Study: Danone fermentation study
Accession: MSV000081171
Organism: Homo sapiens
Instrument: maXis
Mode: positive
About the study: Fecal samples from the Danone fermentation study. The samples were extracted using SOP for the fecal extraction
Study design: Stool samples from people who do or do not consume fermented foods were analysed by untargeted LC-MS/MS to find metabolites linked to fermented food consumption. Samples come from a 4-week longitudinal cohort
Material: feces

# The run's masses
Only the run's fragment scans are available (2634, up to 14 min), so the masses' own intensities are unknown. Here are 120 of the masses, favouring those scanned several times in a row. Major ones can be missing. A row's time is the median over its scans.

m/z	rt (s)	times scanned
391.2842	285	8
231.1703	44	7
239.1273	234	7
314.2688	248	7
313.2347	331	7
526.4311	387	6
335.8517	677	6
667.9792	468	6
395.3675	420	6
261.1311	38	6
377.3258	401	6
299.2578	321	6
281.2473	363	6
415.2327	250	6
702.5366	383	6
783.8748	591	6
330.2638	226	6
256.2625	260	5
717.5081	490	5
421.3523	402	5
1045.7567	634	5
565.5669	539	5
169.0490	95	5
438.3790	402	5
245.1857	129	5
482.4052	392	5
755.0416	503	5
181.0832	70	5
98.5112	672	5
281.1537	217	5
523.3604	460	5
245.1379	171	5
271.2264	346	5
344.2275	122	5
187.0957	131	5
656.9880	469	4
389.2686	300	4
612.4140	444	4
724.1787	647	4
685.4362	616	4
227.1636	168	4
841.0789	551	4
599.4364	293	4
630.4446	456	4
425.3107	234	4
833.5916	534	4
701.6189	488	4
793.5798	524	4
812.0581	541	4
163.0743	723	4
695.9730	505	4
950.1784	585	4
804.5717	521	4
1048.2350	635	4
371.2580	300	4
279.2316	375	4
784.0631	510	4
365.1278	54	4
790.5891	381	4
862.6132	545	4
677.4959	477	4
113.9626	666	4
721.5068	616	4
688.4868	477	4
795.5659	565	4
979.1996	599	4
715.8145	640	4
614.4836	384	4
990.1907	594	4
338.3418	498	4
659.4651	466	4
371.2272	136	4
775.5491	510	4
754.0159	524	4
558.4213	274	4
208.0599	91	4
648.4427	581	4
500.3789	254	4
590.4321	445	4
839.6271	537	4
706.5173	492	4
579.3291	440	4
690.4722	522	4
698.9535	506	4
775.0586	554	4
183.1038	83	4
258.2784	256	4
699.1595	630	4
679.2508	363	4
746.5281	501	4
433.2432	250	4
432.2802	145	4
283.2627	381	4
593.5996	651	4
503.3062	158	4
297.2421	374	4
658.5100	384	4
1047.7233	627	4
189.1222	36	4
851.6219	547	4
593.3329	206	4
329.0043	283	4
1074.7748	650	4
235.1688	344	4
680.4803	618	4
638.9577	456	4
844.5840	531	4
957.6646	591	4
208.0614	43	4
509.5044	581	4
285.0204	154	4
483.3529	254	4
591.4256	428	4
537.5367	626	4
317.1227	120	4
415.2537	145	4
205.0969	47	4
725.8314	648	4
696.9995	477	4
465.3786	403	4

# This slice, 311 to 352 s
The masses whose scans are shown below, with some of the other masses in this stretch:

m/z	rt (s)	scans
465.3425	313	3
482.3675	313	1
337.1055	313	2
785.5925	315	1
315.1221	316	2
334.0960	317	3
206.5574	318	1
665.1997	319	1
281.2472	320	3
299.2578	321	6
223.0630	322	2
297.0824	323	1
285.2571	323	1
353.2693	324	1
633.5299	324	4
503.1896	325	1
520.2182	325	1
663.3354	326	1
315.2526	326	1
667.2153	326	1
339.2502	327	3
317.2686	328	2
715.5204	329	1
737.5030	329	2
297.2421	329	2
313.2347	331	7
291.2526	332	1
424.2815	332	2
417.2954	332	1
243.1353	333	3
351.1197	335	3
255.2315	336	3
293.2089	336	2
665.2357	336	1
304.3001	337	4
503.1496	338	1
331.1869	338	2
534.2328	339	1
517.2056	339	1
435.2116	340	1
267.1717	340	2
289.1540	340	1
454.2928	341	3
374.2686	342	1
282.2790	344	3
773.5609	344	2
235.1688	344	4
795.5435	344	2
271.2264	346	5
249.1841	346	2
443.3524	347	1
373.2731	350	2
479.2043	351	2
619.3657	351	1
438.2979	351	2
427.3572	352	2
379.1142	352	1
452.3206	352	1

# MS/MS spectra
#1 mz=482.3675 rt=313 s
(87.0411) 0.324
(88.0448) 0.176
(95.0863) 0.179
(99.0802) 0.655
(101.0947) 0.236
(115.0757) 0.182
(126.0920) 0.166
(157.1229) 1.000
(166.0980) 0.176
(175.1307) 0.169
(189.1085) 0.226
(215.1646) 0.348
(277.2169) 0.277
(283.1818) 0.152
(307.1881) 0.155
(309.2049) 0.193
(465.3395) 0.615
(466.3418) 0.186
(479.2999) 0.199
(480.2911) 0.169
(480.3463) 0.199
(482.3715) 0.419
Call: Mass differences fit NH3 to 465.3395. By mass alone: 99.0802 C6H11O+. Formula: undetermined. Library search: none.

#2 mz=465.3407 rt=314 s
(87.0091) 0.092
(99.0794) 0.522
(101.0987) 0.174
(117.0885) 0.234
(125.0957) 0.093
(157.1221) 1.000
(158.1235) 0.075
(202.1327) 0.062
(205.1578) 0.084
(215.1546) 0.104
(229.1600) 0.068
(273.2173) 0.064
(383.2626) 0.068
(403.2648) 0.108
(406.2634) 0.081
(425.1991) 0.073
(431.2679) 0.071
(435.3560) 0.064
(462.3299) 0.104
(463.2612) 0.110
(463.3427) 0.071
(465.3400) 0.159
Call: Ion formula probably C24H49O8+.
Structure candidates for C24H48O8 [M+H]+, most likely first: CCC(C)(C)C(=O)OCC(C)OCC(C)OCC(C)OCC(C)OCC(C)OCC(C)O 0.19 | CCC(C)(C)C(=O)OCCCOCCCOCCCOCCCOCCCOCCCO 0.05 | CCCCCCC(=O)OCCOCCOCCOCCOCCOCCOCCCCC 0.04 | CCCCCCC(=O)OCCOCCOCCOCCOCCOCCOCC(C)CC 0.03 | something else 0.69
Assigned peaks: 99.0794 = C6H11O+ | 125.0957 = C8H13O+ | 157.1221 = C9H17O2+ | 205.1578 = C14H21O+ | 383.2626 = C18H39O8+ (C6H10 lost) | 403.2648 = C21H39O7+ | 465.3400 = C24H49O8+ (precursor)

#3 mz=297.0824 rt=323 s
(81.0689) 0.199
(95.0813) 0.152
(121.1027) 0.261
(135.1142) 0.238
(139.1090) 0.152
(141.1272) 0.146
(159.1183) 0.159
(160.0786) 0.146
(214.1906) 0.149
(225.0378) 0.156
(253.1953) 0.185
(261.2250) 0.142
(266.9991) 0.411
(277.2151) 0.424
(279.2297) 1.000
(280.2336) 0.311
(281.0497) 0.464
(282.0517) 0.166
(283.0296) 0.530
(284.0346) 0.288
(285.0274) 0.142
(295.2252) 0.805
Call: By mass alone: 81.0689 C6H9+. Formula: undetermined. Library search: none.

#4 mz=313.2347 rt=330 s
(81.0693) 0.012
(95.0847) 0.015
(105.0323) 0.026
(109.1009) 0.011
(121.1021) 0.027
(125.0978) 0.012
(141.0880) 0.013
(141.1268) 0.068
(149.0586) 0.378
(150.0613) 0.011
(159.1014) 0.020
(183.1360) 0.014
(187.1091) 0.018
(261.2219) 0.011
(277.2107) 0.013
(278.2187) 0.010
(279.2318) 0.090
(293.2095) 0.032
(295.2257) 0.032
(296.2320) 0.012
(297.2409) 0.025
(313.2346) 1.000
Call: The ion is C16H34NaO4+. Another ion of the same compound would help confirm this.

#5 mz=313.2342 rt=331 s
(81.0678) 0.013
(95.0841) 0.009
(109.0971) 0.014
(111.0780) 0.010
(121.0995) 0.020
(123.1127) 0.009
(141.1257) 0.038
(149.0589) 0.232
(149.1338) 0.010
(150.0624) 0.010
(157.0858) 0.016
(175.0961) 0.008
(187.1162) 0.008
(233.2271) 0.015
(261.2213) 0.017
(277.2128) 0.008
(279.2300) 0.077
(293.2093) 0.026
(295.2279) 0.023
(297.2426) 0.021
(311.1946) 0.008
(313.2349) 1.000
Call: The ion is C16H34NaO4+. Another ion of the same compound would help confirm this.

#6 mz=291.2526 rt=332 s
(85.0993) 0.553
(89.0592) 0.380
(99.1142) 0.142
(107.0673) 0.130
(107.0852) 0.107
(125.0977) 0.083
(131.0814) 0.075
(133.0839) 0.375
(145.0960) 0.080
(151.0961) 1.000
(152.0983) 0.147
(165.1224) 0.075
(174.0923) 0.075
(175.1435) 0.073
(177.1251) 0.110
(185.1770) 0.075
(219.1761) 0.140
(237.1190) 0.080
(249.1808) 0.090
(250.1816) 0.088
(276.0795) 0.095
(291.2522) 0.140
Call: Ion C16H35O4+, likely [M+H]+ of C16H34O4; structure open.

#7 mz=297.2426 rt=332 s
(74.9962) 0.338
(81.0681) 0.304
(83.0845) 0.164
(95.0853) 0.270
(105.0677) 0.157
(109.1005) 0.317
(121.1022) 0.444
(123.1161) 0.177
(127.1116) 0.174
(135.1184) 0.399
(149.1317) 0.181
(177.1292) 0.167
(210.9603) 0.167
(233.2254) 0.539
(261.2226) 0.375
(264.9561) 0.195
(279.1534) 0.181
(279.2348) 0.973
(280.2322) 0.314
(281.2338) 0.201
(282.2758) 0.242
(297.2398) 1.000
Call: The ion is C18H33O3+.

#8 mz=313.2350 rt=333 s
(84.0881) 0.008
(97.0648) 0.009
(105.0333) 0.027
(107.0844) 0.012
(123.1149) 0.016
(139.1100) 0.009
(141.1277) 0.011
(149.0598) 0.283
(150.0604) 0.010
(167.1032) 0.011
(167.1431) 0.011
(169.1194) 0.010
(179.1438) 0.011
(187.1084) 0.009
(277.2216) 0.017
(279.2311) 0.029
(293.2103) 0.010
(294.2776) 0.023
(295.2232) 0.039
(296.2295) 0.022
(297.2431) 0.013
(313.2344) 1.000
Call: Comes out with scan 6, and together they fit one molecule, C16H34O4, as [M+H]+ there and [M+Na]+ here. From this scan alone: Ion formula probably C18H33O4+. This scan alone may not settle the call.
Assigned peaks: 105.0333 = C7H5O+ | 107.0844 = C8H11+ | 149.0598 = C9H9O2+ | 313.2344 = C18H33O4+ (precursor)

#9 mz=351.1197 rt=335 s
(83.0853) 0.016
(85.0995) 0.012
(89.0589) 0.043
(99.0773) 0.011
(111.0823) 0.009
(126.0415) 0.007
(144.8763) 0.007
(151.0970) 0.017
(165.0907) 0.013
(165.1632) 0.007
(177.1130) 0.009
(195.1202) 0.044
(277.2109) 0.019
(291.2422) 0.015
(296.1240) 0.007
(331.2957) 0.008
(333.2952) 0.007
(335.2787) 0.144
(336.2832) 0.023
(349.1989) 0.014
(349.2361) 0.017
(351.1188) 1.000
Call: The ion is C19H20NaO5+. Another ion of the same compound would help confirm this.

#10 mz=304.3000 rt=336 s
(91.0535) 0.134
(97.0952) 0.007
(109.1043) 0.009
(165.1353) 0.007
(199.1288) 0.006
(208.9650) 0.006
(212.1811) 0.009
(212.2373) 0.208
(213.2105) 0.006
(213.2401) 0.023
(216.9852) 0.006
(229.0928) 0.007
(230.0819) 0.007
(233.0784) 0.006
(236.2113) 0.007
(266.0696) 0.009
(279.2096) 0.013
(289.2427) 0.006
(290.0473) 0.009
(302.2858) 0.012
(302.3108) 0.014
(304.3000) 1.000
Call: The ion is C21H38N+. This scan alone may not settle the call.

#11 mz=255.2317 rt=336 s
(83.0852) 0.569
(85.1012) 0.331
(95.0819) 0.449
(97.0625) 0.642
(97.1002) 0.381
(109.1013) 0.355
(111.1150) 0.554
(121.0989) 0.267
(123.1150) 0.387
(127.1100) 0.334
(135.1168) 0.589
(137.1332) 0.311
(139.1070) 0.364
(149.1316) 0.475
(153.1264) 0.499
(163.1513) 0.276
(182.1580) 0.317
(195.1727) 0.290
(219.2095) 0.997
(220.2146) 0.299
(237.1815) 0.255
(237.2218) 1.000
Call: The ion is C16H31O2+. Much of the strong signal is not assigned to this ion.

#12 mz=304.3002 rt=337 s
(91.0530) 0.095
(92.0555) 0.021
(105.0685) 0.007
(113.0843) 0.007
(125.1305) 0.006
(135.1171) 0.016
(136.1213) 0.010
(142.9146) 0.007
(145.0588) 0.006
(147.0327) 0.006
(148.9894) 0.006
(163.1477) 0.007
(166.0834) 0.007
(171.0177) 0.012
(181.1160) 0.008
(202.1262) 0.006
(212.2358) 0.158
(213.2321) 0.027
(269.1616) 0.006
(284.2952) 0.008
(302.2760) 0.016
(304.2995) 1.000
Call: Tentatively Benzododecinium, CCCCCCCCCCCC[N+](C)(C)Cc1ccccc1 or a related isomer (C21H38N, [M]+). Likely class: Benzene and substituted derivatives. This scan alone may not settle the call.
Assigned peaks: 91.0530 = C7H7+ | 105.0685 = C8H9+ | 163.1477 = C12H19+ | 212.2358 = C14H30N+ (C7H8 lost) | 304.2995 = C21H38N+ (precursor)

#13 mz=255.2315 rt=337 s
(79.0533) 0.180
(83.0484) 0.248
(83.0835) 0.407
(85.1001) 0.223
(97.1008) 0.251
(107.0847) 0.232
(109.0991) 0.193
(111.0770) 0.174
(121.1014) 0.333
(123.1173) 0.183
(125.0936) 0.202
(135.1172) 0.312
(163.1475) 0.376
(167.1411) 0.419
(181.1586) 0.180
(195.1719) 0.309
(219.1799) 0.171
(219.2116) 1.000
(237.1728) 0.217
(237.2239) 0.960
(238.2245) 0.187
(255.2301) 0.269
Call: The ion is C16H31O2+. This scan alone may not settle the call.

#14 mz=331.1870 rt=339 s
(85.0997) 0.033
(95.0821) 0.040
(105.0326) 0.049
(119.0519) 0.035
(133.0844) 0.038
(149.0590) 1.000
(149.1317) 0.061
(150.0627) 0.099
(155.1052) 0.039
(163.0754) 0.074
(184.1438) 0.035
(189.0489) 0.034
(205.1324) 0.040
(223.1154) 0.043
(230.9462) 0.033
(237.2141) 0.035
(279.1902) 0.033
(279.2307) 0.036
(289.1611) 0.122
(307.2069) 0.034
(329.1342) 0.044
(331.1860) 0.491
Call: Ion formula probably C18H28NaO4+. This scan alone may not settle the call.
Assigned peaks: 105.0326 = C7H5O+ | 149.0590 = C9H9O2+ | 149.1317 = C11H17+ | 163.0754 = C10H11O2+ | 331.1860 = C18H28NaO4+ (precursor)

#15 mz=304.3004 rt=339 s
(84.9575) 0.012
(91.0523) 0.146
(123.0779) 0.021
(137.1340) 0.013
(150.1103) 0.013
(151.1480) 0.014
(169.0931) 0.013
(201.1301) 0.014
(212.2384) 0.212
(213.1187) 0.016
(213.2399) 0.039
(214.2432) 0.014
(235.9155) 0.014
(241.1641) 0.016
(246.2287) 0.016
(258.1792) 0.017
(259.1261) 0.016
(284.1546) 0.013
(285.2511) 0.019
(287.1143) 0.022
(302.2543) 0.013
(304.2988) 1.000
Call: The ion is C21H38N+.

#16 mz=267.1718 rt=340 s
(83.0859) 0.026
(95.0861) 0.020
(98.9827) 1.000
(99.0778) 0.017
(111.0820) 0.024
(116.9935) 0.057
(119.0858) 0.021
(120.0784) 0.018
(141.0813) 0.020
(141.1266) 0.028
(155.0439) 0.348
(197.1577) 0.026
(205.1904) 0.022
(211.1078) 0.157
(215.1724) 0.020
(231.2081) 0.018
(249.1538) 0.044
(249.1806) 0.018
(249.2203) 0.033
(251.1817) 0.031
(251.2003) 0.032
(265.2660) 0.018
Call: Mass differences fit C4H8 to 211.1078. Formula: undetermined. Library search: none.

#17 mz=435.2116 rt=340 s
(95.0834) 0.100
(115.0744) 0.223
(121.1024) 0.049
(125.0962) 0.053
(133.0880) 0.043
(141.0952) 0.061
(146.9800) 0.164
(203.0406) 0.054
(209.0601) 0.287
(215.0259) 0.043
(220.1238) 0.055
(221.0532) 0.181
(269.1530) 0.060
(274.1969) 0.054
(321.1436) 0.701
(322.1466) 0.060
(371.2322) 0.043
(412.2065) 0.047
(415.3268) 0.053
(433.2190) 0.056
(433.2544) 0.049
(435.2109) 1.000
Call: Likely bis(2-butoxyethyl) 2-(4-oxobutoxy)ethyl phosphate, CCCCOCCOP(=O)(OCCOCCCC)OCCOCCCC=O (C18H37O8P, [M+Na]+). Likely class: Organic phosphoric acids and derivatives.
Structure candidates for C18H37O8P [M+Na]+, most likely first: bis(2-butoxyethyl) 2-(4-oxobutoxy)ethyl phosphate, CCCCOCCOP(=O)(OCCOCCCC)OCCOCCCC=O 0.71 | something else 0.29
Assigned peaks: 115.0744 = C6H11O2+ | 125.0962 = C8H13O+ | 146.9800 = C2H5NaO4P+ | 221.0532 = C6H15NaO5P+ | 435.2109 = C18H37NaO8P+ (precursor)

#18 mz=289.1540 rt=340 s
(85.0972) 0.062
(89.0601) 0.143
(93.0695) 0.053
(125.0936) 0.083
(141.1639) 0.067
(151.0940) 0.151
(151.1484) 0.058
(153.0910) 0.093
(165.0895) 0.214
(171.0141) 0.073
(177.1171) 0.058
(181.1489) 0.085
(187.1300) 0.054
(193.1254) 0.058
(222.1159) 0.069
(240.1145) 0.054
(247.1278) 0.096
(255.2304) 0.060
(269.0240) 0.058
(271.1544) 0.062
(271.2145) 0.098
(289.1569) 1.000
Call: By mass alone: 93.0695 C7H9+. Formula: undetermined. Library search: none.

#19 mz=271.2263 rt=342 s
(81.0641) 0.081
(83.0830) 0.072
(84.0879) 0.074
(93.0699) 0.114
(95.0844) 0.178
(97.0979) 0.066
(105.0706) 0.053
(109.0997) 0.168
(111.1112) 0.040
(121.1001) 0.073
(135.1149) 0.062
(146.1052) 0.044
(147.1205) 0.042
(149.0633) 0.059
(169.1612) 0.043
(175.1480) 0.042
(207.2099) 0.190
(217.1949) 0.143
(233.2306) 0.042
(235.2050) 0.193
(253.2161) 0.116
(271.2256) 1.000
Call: The ion is C16H31O3+.

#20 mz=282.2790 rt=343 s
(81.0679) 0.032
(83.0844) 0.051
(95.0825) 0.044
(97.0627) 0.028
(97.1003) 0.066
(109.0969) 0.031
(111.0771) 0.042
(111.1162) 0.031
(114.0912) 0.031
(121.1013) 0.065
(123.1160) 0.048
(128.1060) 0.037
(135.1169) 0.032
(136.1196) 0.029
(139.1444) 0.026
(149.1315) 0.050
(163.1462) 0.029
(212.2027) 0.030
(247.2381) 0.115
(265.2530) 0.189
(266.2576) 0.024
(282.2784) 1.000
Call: The ion is C18H36NO+.

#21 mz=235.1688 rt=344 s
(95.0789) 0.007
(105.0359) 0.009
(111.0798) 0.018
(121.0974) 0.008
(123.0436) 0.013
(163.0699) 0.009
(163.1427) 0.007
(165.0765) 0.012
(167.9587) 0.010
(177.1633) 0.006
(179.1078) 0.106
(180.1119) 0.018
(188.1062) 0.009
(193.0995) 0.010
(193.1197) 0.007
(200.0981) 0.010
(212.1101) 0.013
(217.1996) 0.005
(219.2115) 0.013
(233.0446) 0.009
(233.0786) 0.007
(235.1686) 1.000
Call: Ion C15H23O2+, likely [M+H]+ of C15H22O2; structure open.

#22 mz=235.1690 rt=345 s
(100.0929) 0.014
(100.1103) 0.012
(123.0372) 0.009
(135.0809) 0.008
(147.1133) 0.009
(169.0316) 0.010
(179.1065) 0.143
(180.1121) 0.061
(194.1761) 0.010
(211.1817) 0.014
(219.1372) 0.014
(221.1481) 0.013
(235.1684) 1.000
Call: [M+H]+ of C15H22O2; best candidate, uncertain: 3,5-Ditert-butyl-4-hydroxybenzaldehyde, CC(C)(C)c1cc(C=O)cc(C(C)(C)C)c1O. This scan alone may not settle the call.
Structure candidates for C15H22O2 [M+H]+, most likely first: 3,5-Ditert-butyl-4-hydroxybenzaldehyde, CC(C)(C)c1cc(C=O)cc(C(C)(C)C)c1O 0.68 | 3,5-Di-tert-butylsalicylaldehyde, CC(C)(C)c1cc(C=O)c(O)c(C(C)(C)C)c1 0.17 | something else 0.15
Assigned peaks: 179.1065 = C11H15O2+ (C4H8 lost) | 219.1372 = C14H19O2+ (CH4 lost) | 235.1684 = C15H23O2+ (precursor)

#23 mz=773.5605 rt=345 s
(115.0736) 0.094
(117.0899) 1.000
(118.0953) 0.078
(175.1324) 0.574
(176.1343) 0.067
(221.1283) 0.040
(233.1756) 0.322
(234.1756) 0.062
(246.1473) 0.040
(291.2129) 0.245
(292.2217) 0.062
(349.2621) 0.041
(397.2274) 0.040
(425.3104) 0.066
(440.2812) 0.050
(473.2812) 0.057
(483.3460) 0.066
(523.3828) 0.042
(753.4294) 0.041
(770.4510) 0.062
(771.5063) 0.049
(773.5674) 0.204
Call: [M+H]+ of C39H80O14; best candidate, uncertain: CC(O)COC(C)COC(C)COC(C)COC(C)COC(C)COC(C)COC(C)COC(C)COC(C)COC(C)COC(C)COC(C)CO. This scan alone may not settle the call.
Structure candidates for C39H80O14 [M+H]+, most likely first: CC(O)COC(C)COC(C)COC(C)COC(C)COC(C)COC(C)COC(C)COC(C)COC(C)COC(C)COC(C)COC(C)CO 0.65 | something else 0.35
Assigned peaks: 117.0899 = C6H13O2+ | 175.1324 = C9H19O3+ | 425.3104 = C21H45O8+ | 523.3828 = C27H55O9+

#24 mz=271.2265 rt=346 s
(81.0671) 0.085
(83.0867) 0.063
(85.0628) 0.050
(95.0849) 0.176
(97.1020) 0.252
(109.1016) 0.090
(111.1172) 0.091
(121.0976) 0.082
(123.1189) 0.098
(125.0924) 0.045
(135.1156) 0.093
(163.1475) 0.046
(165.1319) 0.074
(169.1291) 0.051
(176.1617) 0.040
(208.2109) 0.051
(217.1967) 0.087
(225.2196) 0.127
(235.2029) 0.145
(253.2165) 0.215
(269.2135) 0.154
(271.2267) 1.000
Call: Ion formula probably C16H31O3+.

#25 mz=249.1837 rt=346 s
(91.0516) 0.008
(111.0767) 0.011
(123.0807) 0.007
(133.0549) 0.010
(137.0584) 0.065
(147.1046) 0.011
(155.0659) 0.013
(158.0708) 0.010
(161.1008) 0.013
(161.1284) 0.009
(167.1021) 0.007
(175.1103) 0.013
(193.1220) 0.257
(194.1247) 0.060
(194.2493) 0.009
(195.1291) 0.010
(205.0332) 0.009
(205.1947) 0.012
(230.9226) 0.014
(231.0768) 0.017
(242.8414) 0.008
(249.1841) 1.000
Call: Ion formula probably C16H25O2+. This scan alone may not settle the call.
Structure candidates for C16H24O2 [M+H]+, most likely first: 2,2-dimethyl-6-pentyl-3,4-dihydrochromen-7-ol, CCCCCc1cc2c(cc1O)OC(C)(C)CC2 0.16 | 2-tert-butyl-5-cyclohexylbenzene-1,4-diol, CC(C)(C)c1cc(O)c(C2CCCCC2)cc1O 0.03 | 2,2,4,5-tetramethyl-8-propyl-3,4-dihydrochromen-7-ol, CCCc1c(O)cc(C)c2c1OC(C)(C)CC2C 0.03 | something else 0.78
Assigned peaks: 137.0584 = C8H9O2+ | 175.1103 = C12H15O+ (C4H10O lost) | 193.1220 = C12H17O2+ (C4H8 lost) | 205.1947 = C15H25+ (CO2 lost) | 249.1841 = C16H25O2+ (precursor)

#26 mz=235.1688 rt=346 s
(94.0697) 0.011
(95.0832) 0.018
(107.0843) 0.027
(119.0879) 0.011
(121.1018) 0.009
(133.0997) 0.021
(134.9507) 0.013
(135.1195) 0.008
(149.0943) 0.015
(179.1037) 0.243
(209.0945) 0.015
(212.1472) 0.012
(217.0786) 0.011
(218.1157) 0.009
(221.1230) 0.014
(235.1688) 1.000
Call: Ion formula probably C15H23O2+.

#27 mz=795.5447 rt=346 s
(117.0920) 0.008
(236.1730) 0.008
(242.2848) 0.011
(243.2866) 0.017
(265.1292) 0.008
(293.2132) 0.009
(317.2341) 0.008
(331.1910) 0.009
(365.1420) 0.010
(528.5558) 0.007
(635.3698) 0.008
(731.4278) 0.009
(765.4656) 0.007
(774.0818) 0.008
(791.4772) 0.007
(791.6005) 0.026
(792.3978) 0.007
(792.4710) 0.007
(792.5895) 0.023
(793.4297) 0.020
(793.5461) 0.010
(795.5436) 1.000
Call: Comes out with scan 23, and together they fit one molecule, C39H80O14, as [M+H]+ there and [M+Na]+ here. The ion is then C39H80NaO14+.

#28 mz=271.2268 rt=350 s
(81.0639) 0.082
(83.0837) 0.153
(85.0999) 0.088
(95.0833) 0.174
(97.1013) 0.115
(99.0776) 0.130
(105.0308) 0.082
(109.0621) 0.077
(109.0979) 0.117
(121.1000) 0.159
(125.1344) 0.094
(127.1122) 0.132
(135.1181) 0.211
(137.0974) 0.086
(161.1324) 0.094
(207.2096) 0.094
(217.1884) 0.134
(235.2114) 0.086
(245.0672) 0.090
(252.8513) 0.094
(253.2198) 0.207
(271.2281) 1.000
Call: Mass differences fit CH2O2 + H2O to 207.2096. By mass alone: 97.1013 C7H13+, 85.0999 C6H13+. Formula: undetermined. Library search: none.

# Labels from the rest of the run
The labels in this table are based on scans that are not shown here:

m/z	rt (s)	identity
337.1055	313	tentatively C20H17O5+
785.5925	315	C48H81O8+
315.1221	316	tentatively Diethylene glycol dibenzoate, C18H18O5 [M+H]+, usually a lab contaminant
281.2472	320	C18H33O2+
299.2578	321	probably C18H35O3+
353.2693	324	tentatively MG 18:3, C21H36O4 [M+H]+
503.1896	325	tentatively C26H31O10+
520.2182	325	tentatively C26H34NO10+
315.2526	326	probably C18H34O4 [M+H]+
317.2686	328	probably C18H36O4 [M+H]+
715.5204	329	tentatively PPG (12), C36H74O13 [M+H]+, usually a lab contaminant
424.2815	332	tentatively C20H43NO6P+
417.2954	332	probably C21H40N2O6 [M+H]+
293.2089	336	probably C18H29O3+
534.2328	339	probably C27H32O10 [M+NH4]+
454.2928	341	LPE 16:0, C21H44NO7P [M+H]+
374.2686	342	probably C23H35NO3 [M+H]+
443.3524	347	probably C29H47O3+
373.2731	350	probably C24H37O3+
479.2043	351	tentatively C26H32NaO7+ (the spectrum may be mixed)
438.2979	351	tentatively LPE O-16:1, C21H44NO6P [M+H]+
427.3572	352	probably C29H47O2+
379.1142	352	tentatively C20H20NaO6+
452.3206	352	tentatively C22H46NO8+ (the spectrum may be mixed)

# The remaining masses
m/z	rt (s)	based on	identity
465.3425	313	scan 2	tentatively C24H49O8+
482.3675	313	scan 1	no label
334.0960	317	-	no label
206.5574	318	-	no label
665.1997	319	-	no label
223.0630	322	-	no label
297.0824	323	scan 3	no label
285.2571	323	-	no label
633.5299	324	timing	probably [2M+H]+ of the molecule that gives 317.2686 (C18H36O4)
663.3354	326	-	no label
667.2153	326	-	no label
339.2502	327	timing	probably [M+Na]+ of the molecule that gives 317.2686 (C18H36O4)
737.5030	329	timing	probably [M+Na]+ of the molecule that gives 715.5204 (tentatively PPG (12)), usually a lab contaminant
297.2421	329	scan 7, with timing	probably [M+H-H2O]+ of the molecule that gives 315.2526 (C18H34O4)
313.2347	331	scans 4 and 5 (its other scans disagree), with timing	probably [M+Na]+ of the molecule that gives 291.2526 (C16H34O4)
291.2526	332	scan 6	probably C16H34O4 [M+H]+
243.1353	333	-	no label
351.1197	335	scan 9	probably C19H20NaO5+
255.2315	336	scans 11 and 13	probably C16H31O2+ (the spectrum may be mixed)
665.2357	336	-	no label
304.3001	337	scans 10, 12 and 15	tentatively Benzododecinium or an isomer, C21H38N [M]+, usually a lab contaminant
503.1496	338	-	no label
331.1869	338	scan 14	tentatively C18H28NaO4+
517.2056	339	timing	probably [M+H]+ of the molecule that gives 534.2328 (C27H32O10)
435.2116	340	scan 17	likely bis(2-butoxyethyl) 2-(4-oxobutoxy)ethyl phosphate, C18H37O8P [M+Na]+, usually a lab contaminant
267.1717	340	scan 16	no label
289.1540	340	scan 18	no label
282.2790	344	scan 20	probably C18H36NO+
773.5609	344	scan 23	tentatively CC(O)COC(C)COC(C)COC(C)COC(C)COC(C)COC(C)COC(C)COC(C)COC(C)COC(C)COC(C)COC(C)CO, C39H80O14 [M+H]+, usually a lab contaminant
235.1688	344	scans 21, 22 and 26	tentatively 3,5-Ditert-butyl-4-hydroxybenzaldehyde, C15H22O2 [M+H]+, usually a lab contaminant
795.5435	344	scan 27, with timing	probably [M+Na]+ of the molecule that gives 773.5609 (C39H80O14), usually a lab contaminant
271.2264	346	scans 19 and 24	probably C16H31O3+
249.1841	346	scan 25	tentatively C16H25O2+
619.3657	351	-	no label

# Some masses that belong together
- At 326 s, 2 masses probably come from one molecule, C18H34O4: 315.2526 [M+H]+ and 297.2421 [M+H-H2O]+.
- At 328 s, 3 masses probably come from one molecule, C18H36O4: 317.2686 [M+H]+, 339.2502 [M+Na]+ and 633.5299 [2M+H]+.
- At 329 s, 2 masses probably come from one molecule, tentatively PPG (12) (C36H74O13), usually a lab contaminant: 715.5204 [M+H]+ and 737.5030 [M+Na]+.
- At 332 s, 2 masses probably come from one molecule, C16H34O4: 291.2526 [M+H]+ and 313.2347 [M+Na]+.
- At 339 s, 2 masses probably come from one molecule, C27H32O10: 534.2328 [M+NH4]+ and 517.2056 [M+H]+.
- At 344 s, 2 masses probably come from one molecule, tentatively CC(O)COC(C)COC(C)COC(C)COC(C)COC(C)COC(C)COC(C)COC(C)COC(C)COC(C)COC(C)COC(C)CO (C39H80O14), usually a lab contaminant: 773.5609 [M+H]+ and 795.5435 [M+Na]+.